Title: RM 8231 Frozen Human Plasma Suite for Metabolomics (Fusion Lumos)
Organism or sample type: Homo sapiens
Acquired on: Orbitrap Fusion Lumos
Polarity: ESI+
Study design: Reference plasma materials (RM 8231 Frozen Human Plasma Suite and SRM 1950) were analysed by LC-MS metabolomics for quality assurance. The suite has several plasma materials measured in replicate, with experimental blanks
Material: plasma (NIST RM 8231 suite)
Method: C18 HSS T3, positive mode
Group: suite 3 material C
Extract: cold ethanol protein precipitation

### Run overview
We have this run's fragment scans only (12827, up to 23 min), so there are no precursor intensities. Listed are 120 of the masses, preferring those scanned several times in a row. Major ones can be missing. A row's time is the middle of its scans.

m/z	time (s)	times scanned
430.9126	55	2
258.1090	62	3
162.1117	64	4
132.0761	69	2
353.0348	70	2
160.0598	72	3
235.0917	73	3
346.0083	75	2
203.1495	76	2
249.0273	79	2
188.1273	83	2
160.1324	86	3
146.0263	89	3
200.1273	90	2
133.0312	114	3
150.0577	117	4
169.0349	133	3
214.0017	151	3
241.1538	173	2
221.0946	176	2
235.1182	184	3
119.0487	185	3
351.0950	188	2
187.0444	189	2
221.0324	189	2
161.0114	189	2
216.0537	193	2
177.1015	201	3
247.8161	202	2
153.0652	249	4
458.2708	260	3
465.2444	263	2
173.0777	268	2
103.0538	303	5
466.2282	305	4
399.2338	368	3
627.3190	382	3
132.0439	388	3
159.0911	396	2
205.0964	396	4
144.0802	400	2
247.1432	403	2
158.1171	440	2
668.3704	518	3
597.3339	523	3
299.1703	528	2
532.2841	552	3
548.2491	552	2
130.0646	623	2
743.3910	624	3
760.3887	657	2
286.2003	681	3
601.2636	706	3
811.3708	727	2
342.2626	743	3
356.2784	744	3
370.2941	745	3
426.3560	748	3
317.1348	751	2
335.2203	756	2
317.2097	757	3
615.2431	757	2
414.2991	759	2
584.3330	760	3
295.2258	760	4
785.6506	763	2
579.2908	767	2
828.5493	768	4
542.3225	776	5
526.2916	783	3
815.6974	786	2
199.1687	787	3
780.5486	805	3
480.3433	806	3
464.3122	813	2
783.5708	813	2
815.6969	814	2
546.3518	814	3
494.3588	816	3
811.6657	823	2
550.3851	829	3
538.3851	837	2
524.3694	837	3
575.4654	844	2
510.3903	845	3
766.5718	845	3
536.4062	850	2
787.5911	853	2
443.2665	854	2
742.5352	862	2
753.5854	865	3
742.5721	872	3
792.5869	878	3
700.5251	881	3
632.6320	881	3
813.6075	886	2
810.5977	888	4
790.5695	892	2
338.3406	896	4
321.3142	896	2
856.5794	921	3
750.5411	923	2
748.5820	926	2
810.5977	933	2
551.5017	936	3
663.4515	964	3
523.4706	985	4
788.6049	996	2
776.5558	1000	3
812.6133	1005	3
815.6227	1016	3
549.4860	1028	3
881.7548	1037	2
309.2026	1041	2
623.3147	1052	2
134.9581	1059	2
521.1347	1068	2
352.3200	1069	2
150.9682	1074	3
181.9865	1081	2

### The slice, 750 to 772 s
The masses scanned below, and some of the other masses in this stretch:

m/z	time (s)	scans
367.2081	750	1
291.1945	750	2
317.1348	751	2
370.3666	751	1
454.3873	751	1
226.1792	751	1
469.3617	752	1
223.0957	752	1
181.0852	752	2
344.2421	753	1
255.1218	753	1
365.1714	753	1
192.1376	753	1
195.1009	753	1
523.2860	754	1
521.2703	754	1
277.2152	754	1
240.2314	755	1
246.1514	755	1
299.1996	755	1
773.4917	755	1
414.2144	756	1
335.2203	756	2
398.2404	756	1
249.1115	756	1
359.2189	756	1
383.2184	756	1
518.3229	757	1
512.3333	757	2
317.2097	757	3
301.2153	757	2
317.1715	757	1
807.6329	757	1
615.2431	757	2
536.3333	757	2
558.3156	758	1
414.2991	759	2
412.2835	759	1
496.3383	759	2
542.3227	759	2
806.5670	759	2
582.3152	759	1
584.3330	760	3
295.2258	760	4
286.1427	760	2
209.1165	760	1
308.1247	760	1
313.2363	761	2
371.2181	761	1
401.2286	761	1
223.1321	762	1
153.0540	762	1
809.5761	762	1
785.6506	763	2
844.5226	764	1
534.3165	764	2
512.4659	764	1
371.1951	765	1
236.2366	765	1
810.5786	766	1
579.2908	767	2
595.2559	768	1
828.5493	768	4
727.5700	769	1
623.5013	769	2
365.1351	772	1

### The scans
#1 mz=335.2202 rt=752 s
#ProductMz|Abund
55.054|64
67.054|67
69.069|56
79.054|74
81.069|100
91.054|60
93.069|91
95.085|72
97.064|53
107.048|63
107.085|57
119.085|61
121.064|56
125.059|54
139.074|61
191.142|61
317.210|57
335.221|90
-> C20H31O4+; most likely C20H30O4 as [M+H]+. No structure assigned. (p = 0.70).
Peaks: m/z 55.054 C4H7+; m/z 67.054 C5H7+; m/z 69.069 C5H9+; m/z 79.054 C6H7+; m/z 81.069 C6H9+; m/z 91.054 C7H7+; m/z 93.069 C7H9+; m/z 95.085 C7H11+; m/z 97.064 C6H9O+; m/z 107.048 C7H7O+; m/z 107.085 C8H11+; m/z 119.085 C9H11+; m/z 121.064 C8H9O+; m/z 125.059 C7H9O2+; m/z 139.074 C8H11O2+; m/z 191.142 C13H19O+; m/z 317.210 C20H29O3+; m/z 335.221 C20H31O4+ precursor

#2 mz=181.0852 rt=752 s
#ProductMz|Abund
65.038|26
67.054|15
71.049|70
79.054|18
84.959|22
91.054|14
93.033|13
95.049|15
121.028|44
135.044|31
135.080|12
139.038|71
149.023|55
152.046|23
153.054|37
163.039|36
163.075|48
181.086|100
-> Ion formula C10H13O3+; adduct and structure open. (p = 1.00).
Peaks: m/z 65.038 C5H5+; m/z 67.054 C5H7+; m/z 71.049 C4H7O+; m/z 79.054 C6H7+; m/z 91.054 C7H7+; m/z 93.033 C6H5O+; m/z 95.049 C6H7O+; m/z 121.028 C7H5O2+; m/z 135.044 C8H7O2+; m/z 135.080 C9H11O+; m/z 139.038 C7H7O3+; m/z 152.046 C8H8O3+•; m/z 153.054 C8H9O3+; m/z 163.075 C10H11O2+; m/z 181.086 C10H13O3+ precursor

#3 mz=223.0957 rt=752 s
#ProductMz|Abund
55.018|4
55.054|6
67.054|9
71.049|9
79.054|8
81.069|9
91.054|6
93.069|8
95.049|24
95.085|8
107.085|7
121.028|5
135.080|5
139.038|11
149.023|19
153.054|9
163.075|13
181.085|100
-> Ion formula C12H15O4+; adduct and structure open. (p = 1.00).
Peaks: m/z 55.054 C4H7+; m/z 67.054 C5H7+; m/z 71.049 C4H7O+; m/z 79.054 C6H7+; m/z 81.069 C6H9+; m/z 91.054 C7H7+; m/z 93.069 C7H9+; m/z 95.049 C6H7O+; m/z 95.085 C7H11+; m/z 107.085 C8H11+; m/z 121.028 C7H5O2+; m/z 135.080 C9H11O+; m/z 139.038 C7H7O3+; m/z 149.023 C8H5O3+; m/z 153.054 C8H9O3+; m/z 163.075 C10H11O2+; m/z 181.085 C10H13O3+

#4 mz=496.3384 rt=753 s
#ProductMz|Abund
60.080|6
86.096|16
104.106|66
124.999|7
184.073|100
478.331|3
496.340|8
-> Lipid: LPC 16:0 (C24H50NO7P, [M+H]+). Branching and the place of the chain on the backbone are not determined.
Peaks: m/z 60.080 C3H10N+; m/z 86.096 C5H12N+; m/z 104.106 C5H14NO+; m/z 124.999 C2H6O4P+; m/z 184.073 C5H15NO4P+; m/z 496.340 C24H51NO7P+ precursor

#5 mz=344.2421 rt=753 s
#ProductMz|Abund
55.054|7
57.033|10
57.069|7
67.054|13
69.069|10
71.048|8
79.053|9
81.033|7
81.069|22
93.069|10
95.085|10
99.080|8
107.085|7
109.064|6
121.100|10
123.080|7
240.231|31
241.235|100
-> Ion formula C18H34NO5+; adduct and structure open. Much of the strong signal is not assigned to this ion.

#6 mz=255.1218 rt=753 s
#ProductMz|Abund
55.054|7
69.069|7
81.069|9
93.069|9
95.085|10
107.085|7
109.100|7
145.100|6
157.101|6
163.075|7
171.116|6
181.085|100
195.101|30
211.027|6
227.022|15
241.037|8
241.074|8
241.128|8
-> Ion formula C13H19O5+; adduct and structure open. (p = 0.96).
Peaks: m/z 55.054 C4H7+; m/z 69.069 C5H9+; m/z 81.069 C6H9+; m/z 93.069 C7H9+; m/z 95.085 C7H11+; m/z 107.085 C8H11+; m/z 109.100 C8H13+; m/z 145.100 C11H13+; m/z 157.101 C12H13+; m/z 163.075 C10H11O2+; m/z 181.085 C10H13O3+; m/z 195.101 C11H15O3+

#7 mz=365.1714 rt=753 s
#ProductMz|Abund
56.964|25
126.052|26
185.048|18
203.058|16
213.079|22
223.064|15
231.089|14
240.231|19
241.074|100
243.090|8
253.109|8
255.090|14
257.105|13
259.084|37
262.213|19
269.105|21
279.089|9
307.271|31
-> Ion formula probably C18H30KO5+. Another ion of the same compound would help confirm this. Much of the strong signal is not assigned to this ion.

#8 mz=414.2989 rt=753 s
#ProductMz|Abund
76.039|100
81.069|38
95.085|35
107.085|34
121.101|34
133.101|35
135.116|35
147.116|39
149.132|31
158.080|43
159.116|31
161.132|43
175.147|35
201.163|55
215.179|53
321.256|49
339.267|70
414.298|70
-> C26H43NO5, seen as [M+H-2H2O]+. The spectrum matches Glycoursodeoxycholic acid, CC(CCC(=O)NCC(=O)O)C1CCC2C3C(O)CC4CC(O)CCC4(C)C3CCC12C (MSI level 2). (Lipids and lipid-like molecules / Steroids and steroid derivatives).
Peaks: m/z 76.039 C2H6NO2+; m/z 81.069 C6H9+; m/z 95.085 C7H11+; m/z 107.085 C8H11+; m/z 121.101 C9H13+; m/z 133.101 C10H13+; m/z 135.116 C10H15+; m/z 147.116 C11H15+; m/z 149.132 C11H17+; m/z 158.080 C7H12NO3+; m/z 159.116 C12H15+; m/z 161.132 C12H17+; m/z 175.147 C13H19+; m/z 201.163 C15H21+; m/z 215.179 C16H23+; m/z 321.256 C24H33+; m/z 339.267 C24H35O+; m/z 414.298 C26H40NO3+ precursor

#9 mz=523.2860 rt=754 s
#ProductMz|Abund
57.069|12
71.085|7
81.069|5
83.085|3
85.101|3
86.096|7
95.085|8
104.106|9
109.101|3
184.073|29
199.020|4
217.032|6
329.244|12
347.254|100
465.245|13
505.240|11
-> C26H44NaO9+; most likely C26H44O9 as [M+Na]+. No structure assigned. (p = 0.94).
Peaks: m/z 57.069 C4H9+; m/z 71.085 C5H11+; m/z 81.069 C6H9+; m/z 95.085 C7H11+; m/z 217.032 C8H9O7+; m/z 329.244 C22H33O2+

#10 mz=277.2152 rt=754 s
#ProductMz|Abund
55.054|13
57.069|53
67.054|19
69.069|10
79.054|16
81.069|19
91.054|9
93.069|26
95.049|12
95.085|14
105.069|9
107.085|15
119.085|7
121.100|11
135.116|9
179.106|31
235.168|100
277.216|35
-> Ion formula C18H29O2+; adduct and structure open. (p = 1.00).
Peaks: m/z 55.054 C4H7+; m/z 57.069 C4H9+; m/z 67.054 C5H7+; m/z 69.069 C5H9+; m/z 79.054 C6H7+; m/z 81.069 C6H9+; m/z 91.054 C7H7+; m/z 93.069 C7H9+; m/z 95.049 C6H7O+; m/z 95.085 C7H11+; m/z 105.069 C8H9+; m/z 107.085 C8H11+; m/z 119.085 C9H11+; m/z 121.100 C9H13+; m/z 135.116 C10H15+; m/z 179.106 C11H15O2+; m/z 235.168 C15H23O2+; m/z 277.216 C18H29O2+ precursor

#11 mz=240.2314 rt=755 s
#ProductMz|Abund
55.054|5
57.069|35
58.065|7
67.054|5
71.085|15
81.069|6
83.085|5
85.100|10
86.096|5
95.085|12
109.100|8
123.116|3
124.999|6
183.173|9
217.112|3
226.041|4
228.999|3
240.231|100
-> Ion formula C15H30NO+; adduct and structure open. (p = 1.00).
Peaks: m/z 55.054 C4H7+; m/z 57.069 C4H9+; m/z 58.065 C3H8N+; m/z 67.054 C5H7+; m/z 71.085 C5H11+; m/z 81.069 C6H9+; m/z 83.085 C6H11+; m/z 85.100 C6H13+; m/z 86.096 C5H12N+; m/z 95.085 C7H11+; m/z 109.100 C8H13+; m/z 123.116 C9H15+; m/z 183.173 C12H23O+; m/z 240.231 C15H30NO+ precursor
Possible structures for C15H31NO2 [M+H-H2O]+ (probability): Lauric isopropanolamide, CCCCCCCCCCCC(=O)NCC(C)O: 0.15; N-(3-hydroxypropyl)dodecanamide, CCCCCCCCCCCC(=O)NCCCO: 0.08; something else: 0.77

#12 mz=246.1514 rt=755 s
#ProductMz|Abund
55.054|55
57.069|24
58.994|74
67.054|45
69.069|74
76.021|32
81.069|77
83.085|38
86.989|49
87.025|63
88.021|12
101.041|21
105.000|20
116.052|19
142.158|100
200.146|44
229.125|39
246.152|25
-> Ion formula C12H24NO2S+; adduct and structure open. (p = 1.00).
Peaks: m/z 55.054 C4H7+; m/z 57.069 C4H9+; m/z 58.994 C2H3S+; m/z 67.054 C5H7+; m/z 69.069 C5H9+; m/z 76.021 C2H6NS+; m/z 81.069 C6H9+; m/z 83.085 C6H11+; m/z 86.989 C3H3OS+; m/z 87.025 C4H7S+; m/z 88.021 C3H6NS+; m/z 101.041 C5H9S+; m/z 105.000 C3H5O2S+; m/z 116.052 C5H10NS+; m/z 142.158 C9H20N+; m/z 200.146 C11H22NS+; m/z 229.125 C12H21O2S+; m/z 246.152 C12H24NO2S+ precursor

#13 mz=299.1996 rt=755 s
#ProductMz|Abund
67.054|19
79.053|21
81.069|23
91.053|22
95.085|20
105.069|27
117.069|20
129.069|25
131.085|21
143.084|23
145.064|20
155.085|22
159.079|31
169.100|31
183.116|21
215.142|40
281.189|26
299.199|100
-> Appears at about the same time as scan 1, and the two masses fit one molecule, C20H30O4, as [M+H]+ there and [M+H-2H2O]+ here. So this ion is probably C20H27O2+.
Peaks: m/z 67.054 C5H7+; m/z 79.053 C6H7+; m/z 81.069 C6H9+; m/z 91.053 C7H7+; m/z 95.085 C7H11+; m/z 105.069 C8H9+; m/z 117.069 C9H9+; m/z 129.069 C10H9+; m/z 131.085 C10H11+; m/z 143.084 C11H11+; m/z 145.064 C10H9O+; m/z 155.085 C12H11+; m/z 159.079 C11H11O+; m/z 169.100 C13H13+; m/z 183.116 C14H15+; m/z 215.142 C15H19O+; m/z 281.189 C20H25O+; m/z 299.199 C20H27O2+ precursor

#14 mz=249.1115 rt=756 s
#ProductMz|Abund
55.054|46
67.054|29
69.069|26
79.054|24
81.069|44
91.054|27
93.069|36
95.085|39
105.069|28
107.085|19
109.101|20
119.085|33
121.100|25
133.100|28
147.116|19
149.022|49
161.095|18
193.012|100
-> Ion formula C14H17O4+; adduct and structure open. (p = 0.99).
Peaks: m/z 55.054 C4H7+; m/z 67.054 C5H7+; m/z 69.069 C5H9+; m/z 79.054 C6H7+; m/z 81.069 C6H9+; m/z 91.054 C7H7+; m/z 93.069 C7H9+; m/z 95.085 C7H11+; m/z 105.069 C8H9+; m/z 107.085 C8H11+; m/z 109.101 C8H13+; m/z 119.085 C9H11+; m/z 121.100 C9H13+; m/z 133.100 C10H13+; m/z 147.116 C11H15+; m/z 149.022 C8H5O3+; m/z 161.095 C11H13O+

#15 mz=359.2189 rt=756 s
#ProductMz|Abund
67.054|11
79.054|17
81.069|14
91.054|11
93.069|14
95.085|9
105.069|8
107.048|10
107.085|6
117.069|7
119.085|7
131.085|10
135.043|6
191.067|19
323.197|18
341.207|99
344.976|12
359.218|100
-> Candidate ion formulas, none certain: C20H32NaO4+, score 0.26. Mass differences fit H2O to 341.207, 2 H2O to 323.197. Low-mass fragments fit 131.085 C10H11+, 119.085 C9H11+, 117.069 C9H9+, 107.085 C8H11+, 107.048 C7H7O+, 105.069 C8H9+, 95.085 C7H11+, 93.069 C7H9+, 91.054 C7H7+, 81.069 C6H9+, 79.054 C6H7+, 67.054 C5H7+.

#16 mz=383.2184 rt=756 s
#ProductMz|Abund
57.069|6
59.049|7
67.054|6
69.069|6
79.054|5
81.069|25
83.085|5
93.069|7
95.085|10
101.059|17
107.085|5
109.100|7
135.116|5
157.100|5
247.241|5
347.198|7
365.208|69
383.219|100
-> C22H32NaO4+; most likely C22H32O4 as [M+Na]+. No structure assigned.

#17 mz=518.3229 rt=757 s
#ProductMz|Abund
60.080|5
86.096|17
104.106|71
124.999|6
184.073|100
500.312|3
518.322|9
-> [M+H]+ of LPC 18:3, C26H48NO7P (rule-based lipid annotation). Double-bond position and branching are not determined.
Peaks: m/z 60.080 C3H10N+; m/z 86.096 C5H12N+; m/z 104.106 C5H14NO+; m/z 124.999 C2H6O4P+; m/z 184.073 C5H15NO4P+; m/z 518.322 C26H49NO7P+ precursor

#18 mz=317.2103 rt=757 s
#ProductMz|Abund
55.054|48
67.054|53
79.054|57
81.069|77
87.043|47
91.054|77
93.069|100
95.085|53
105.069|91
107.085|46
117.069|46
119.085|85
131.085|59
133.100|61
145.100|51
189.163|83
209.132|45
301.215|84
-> Comes out with scan 1, and together they fit one molecule, C20H30O4, as [M+H]+ there and [M+H-H2O]+ here. That would make the ion C20H29O3+.
Peaks: m/z 55.054 C4H7+; m/z 67.054 C5H7+; m/z 79.054 C6H7+; m/z 81.069 C6H9+; m/z 87.043 C4H7O2+; m/z 91.054 C7H7+; m/z 93.069 C7H9+; m/z 95.085 C7H11+; m/z 105.069 C8H9+; m/z 107.085 C8H11+; m/z 117.069 C9H9+; m/z 119.085 C9H11+; m/z 131.085 C10H11+; m/z 133.100 C10H13+; m/z 145.100 C11H13+; m/z 189.163 C14H21+

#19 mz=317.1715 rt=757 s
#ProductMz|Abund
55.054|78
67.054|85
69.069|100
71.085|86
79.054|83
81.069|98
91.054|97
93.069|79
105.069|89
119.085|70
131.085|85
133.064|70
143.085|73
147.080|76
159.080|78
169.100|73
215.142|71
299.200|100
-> Ion formula probably C17H26NaO4+. This scan alone may not settle the call. (p = 0.87).
Peaks: m/z 55.054 C4H7+; m/z 67.054 C5H7+; m/z 69.069 C5H9+; m/z 71.085 C5H11+; m/z 79.054 C6H7+; m/z 81.069 C6H9+; m/z 91.054 C7H7+; m/z 93.069 C7H9+; m/z 105.069 C8H9+; m/z 119.085 C9H11+; m/z 131.085 C10H11+; m/z 133.064 C9H9O+; m/z 143.085 C11H11+; m/z 147.080 C10H11O+; m/z 159.080 C11H11O+; m/z 169.100 C13H13+; m/z 215.142 C15H19O+

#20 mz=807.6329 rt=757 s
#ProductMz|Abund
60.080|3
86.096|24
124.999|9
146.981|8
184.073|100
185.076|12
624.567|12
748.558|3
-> Ion formula probably C45H89N2NaO6P+. (p = 0.77).
Peaks: m/z 86.096 C5H12N+; m/z 146.981 C2H5NaO4P+

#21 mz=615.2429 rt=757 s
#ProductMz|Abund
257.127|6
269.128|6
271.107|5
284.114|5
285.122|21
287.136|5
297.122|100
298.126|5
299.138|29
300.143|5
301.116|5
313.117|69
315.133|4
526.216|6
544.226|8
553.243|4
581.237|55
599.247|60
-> Ion formula probably C33H35N4O8+.

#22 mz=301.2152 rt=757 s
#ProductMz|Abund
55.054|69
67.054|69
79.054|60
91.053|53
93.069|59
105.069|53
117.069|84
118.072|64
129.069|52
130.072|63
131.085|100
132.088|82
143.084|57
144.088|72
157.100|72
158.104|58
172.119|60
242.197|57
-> Ion formula C20H29O2+; adduct and structure open. (p = 0.98).
Peaks: m/z 55.054 C4H7+; m/z 67.054 C5H7+; m/z 79.054 C6H7+; m/z 91.053 C7H7+; m/z 93.069 C7H9+; m/z 105.069 C8H9+; m/z 117.069 C9H9+; m/z 129.069 C10H9+; m/z 131.085 C10H11+; m/z 143.084 C11H11+; m/z 157.100 C12H13+

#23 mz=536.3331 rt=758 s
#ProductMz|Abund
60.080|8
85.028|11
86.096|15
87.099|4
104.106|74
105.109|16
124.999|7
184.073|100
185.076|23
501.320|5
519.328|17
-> Tentatively the lipid LPC 18:2;O (C26H50NO8P, [M+H]+). (p = 0.91).
Peaks: m/z 60.080 C3H10N+; m/z 85.028 C4H5O2+; m/z 86.096 C5H12N+; m/z 104.106 C5H14NO+; m/z 124.999 C2H6O4P+; m/z 184.073 C5H15NO4P+

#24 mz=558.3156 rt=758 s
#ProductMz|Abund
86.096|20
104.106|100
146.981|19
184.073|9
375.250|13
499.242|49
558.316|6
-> Comes out with scan 23, and together they fit one molecule, C26H50NO8P, as [M+H]+ there and [M+Na]+ here. That would make the ion C26H50NNaO8P+.
Peaks: m/z 86.096 C5H12N+; m/z 104.106 C5H14NO+; m/z 146.981 C2H5NaO4P+; m/z 375.250 C23H35O4+; m/z 558.316 C26H50NNaO8P+ precursor

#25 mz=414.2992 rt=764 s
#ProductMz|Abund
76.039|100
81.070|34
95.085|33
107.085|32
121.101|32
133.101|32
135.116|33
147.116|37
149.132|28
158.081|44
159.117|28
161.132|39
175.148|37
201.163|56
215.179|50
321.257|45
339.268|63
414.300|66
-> Ion formula C26H40NO3+; adduct and structure open. (p = 1.00). Class: Steroids and steroid derivatives.
Peaks: m/z 76.039 C2H6NO2+; m/z 81.070 C6H9+; m/z 95.085 C7H11+; m/z 107.085 C8H11+; m/z 121.101 C9H13+; m/z 133.101 C10H13+; m/z 135.116 C10H15+; m/z 147.116 C11H15+; m/z 149.132 C11H17+; m/z 158.081 C7H12NO3+; m/z 159.117 C12H15+; m/z 161.132 C12H17+; m/z 175.148 C13H19+; m/z 414.300 C26H40NO3+ precursor

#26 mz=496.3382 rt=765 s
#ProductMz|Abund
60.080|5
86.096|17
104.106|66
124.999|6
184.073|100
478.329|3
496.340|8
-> [M+H]+ of LPC 16:0, C24H50NO7P (rule-based lipid annotation). The spectrum gives chain length, not branching or attachment site.
Peaks: m/z 60.080 C3H10N+; m/z 86.096 C5H12N+; m/z 104.106 C5H14NO+; m/z 124.999 C2H6O4P+; m/z 184.073 C5H15NO4P+; m/z 496.340 C24H51NO7P+ precursor

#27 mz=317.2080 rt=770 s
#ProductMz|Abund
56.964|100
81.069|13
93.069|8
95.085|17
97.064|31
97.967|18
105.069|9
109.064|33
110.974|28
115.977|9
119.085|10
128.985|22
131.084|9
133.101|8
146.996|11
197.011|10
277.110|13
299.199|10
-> This mass peaks at the same time as that of scan 1, and the two masses fit one molecule, C20H30O4, as [M+H]+ there and [M+H-H2O]+ here. Going by this scan only: Ion formula C18H30NaO3+; adduct and structure open. Another ion of the same compound would help confirm this.

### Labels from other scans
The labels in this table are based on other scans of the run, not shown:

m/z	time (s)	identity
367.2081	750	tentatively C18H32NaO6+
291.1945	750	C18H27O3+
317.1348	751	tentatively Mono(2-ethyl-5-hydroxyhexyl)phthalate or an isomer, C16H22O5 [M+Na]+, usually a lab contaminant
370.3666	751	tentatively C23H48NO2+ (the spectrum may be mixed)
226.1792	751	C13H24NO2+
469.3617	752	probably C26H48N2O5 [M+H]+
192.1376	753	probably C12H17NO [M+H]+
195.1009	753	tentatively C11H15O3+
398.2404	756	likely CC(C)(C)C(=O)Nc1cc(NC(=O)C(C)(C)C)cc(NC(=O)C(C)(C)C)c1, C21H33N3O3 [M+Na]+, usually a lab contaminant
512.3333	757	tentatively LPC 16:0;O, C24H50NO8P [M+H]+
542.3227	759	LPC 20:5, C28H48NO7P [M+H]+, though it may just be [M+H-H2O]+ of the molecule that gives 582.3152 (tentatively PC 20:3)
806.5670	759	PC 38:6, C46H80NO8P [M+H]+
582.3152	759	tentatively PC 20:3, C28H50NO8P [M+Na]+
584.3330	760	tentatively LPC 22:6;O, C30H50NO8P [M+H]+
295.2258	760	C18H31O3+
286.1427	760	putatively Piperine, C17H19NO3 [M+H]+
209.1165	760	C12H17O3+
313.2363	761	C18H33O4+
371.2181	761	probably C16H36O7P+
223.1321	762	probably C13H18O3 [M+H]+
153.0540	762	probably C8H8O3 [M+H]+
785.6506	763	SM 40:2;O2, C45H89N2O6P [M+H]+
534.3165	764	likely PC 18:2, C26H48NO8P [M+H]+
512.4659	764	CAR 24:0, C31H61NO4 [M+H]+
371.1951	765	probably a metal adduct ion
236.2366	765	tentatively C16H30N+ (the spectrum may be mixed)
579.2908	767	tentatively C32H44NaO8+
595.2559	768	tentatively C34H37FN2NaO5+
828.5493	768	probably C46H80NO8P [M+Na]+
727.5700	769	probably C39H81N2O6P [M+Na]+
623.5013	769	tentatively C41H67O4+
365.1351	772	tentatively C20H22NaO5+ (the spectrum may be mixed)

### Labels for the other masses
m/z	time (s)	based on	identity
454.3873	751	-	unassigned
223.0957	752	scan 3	C12H15O4+
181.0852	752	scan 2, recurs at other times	C10H13O3+ (perhaps background, or a peak's tail)
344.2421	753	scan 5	probably C18H34NO5+ (the spectrum may be mixed)
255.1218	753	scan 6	C13H19O5+
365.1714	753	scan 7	tentatively C18H30KO5+ (the spectrum may be mixed)
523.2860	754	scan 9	probably C26H44O9 [M+Na]+
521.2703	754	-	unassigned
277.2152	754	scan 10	C18H29O2+
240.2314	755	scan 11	C15H30NO+
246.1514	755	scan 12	C12H24NO2S+
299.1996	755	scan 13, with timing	probably [M+H-2H2O]+ of the molecule that gives 335.2203 (C20H30O4)
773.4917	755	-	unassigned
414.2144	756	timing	probably [M+K]+ of the molecule that gives 398.2404 (C21H33N3O3), usually a lab contaminant
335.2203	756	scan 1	probably C20H30O4 [M+H]+
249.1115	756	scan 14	C14H17O4+
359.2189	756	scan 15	unassigned
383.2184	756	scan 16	probably C22H32O4 [M+Na]+
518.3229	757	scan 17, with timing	LPC 18:3, C26H48NO7P [M+H]+, though it may just be [M+H-H2O]+ of the molecule that gives 536.3333 (tentatively LPC 18:2;O)
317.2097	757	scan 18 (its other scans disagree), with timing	probably [M+H-H2O]+ of the molecule that gives 335.2203 (C20H30O4)
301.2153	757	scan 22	C20H29O2+
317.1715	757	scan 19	tentatively C17H26NaO4+
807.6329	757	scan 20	tentatively C45H89N2NaO6P+
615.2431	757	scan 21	tentatively C33H35N4O8+
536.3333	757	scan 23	tentatively LPC 18:2;O, C26H50NO8P [M+H]+
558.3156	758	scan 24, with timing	probably [M+Na]+ of the molecule that gives 536.3333 (tentatively LPC 18:2;O)
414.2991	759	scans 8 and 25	putatively Glycoursodeoxycholic acid, C26H43NO5 [M+H-2H2O]+
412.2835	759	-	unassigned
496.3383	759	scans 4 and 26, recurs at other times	LPC 16:0, C24H50NO7P [M+H]+ (perhaps background, or a peak's tail)
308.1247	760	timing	probably [M+Na]+ of the molecule that gives 286.1427 (putatively Piperine)
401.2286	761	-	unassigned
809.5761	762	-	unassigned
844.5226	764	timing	probably [M+K]+ of the molecule that gives 806.5670 (PC 38:6)
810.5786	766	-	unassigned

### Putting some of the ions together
- At 756 s, 3 masses probably come from one molecule, C20H30O4: 335.2203 [M+H]+, 317.2097 [M+H-H2O]+ and 299.1996 [M+H-2H2O]+.
- At 756 s, 2 masses probably come from one molecule, likely CC(C)(C)C(=O)Nc1cc(NC(=O)C(C)(C)C)cc(NC(=O)C(C)(C)C)c1 (C21H33N3O3), usually a lab contaminant: 398.2404 [M+Na]+ and 414.2144 [M+K]+.
- At 757 s, 2 masses probably come from one molecule, tentatively LPC 18:2;O (C26H50NO8P): 536.3333 [M+H]+ and 558.3156 [M+Na]+.
- At 759 s, 2 masses probably come from one molecule, PC 38:6 (C46H80NO8P): 806.5670 [M+H]+ and 844.5226 [M+K]+.
- At 760 s, 2 masses probably come from one molecule, putatively Piperine (C17H19NO3): 286.1427 [M+H]+ and 308.1247 [M+Na]+.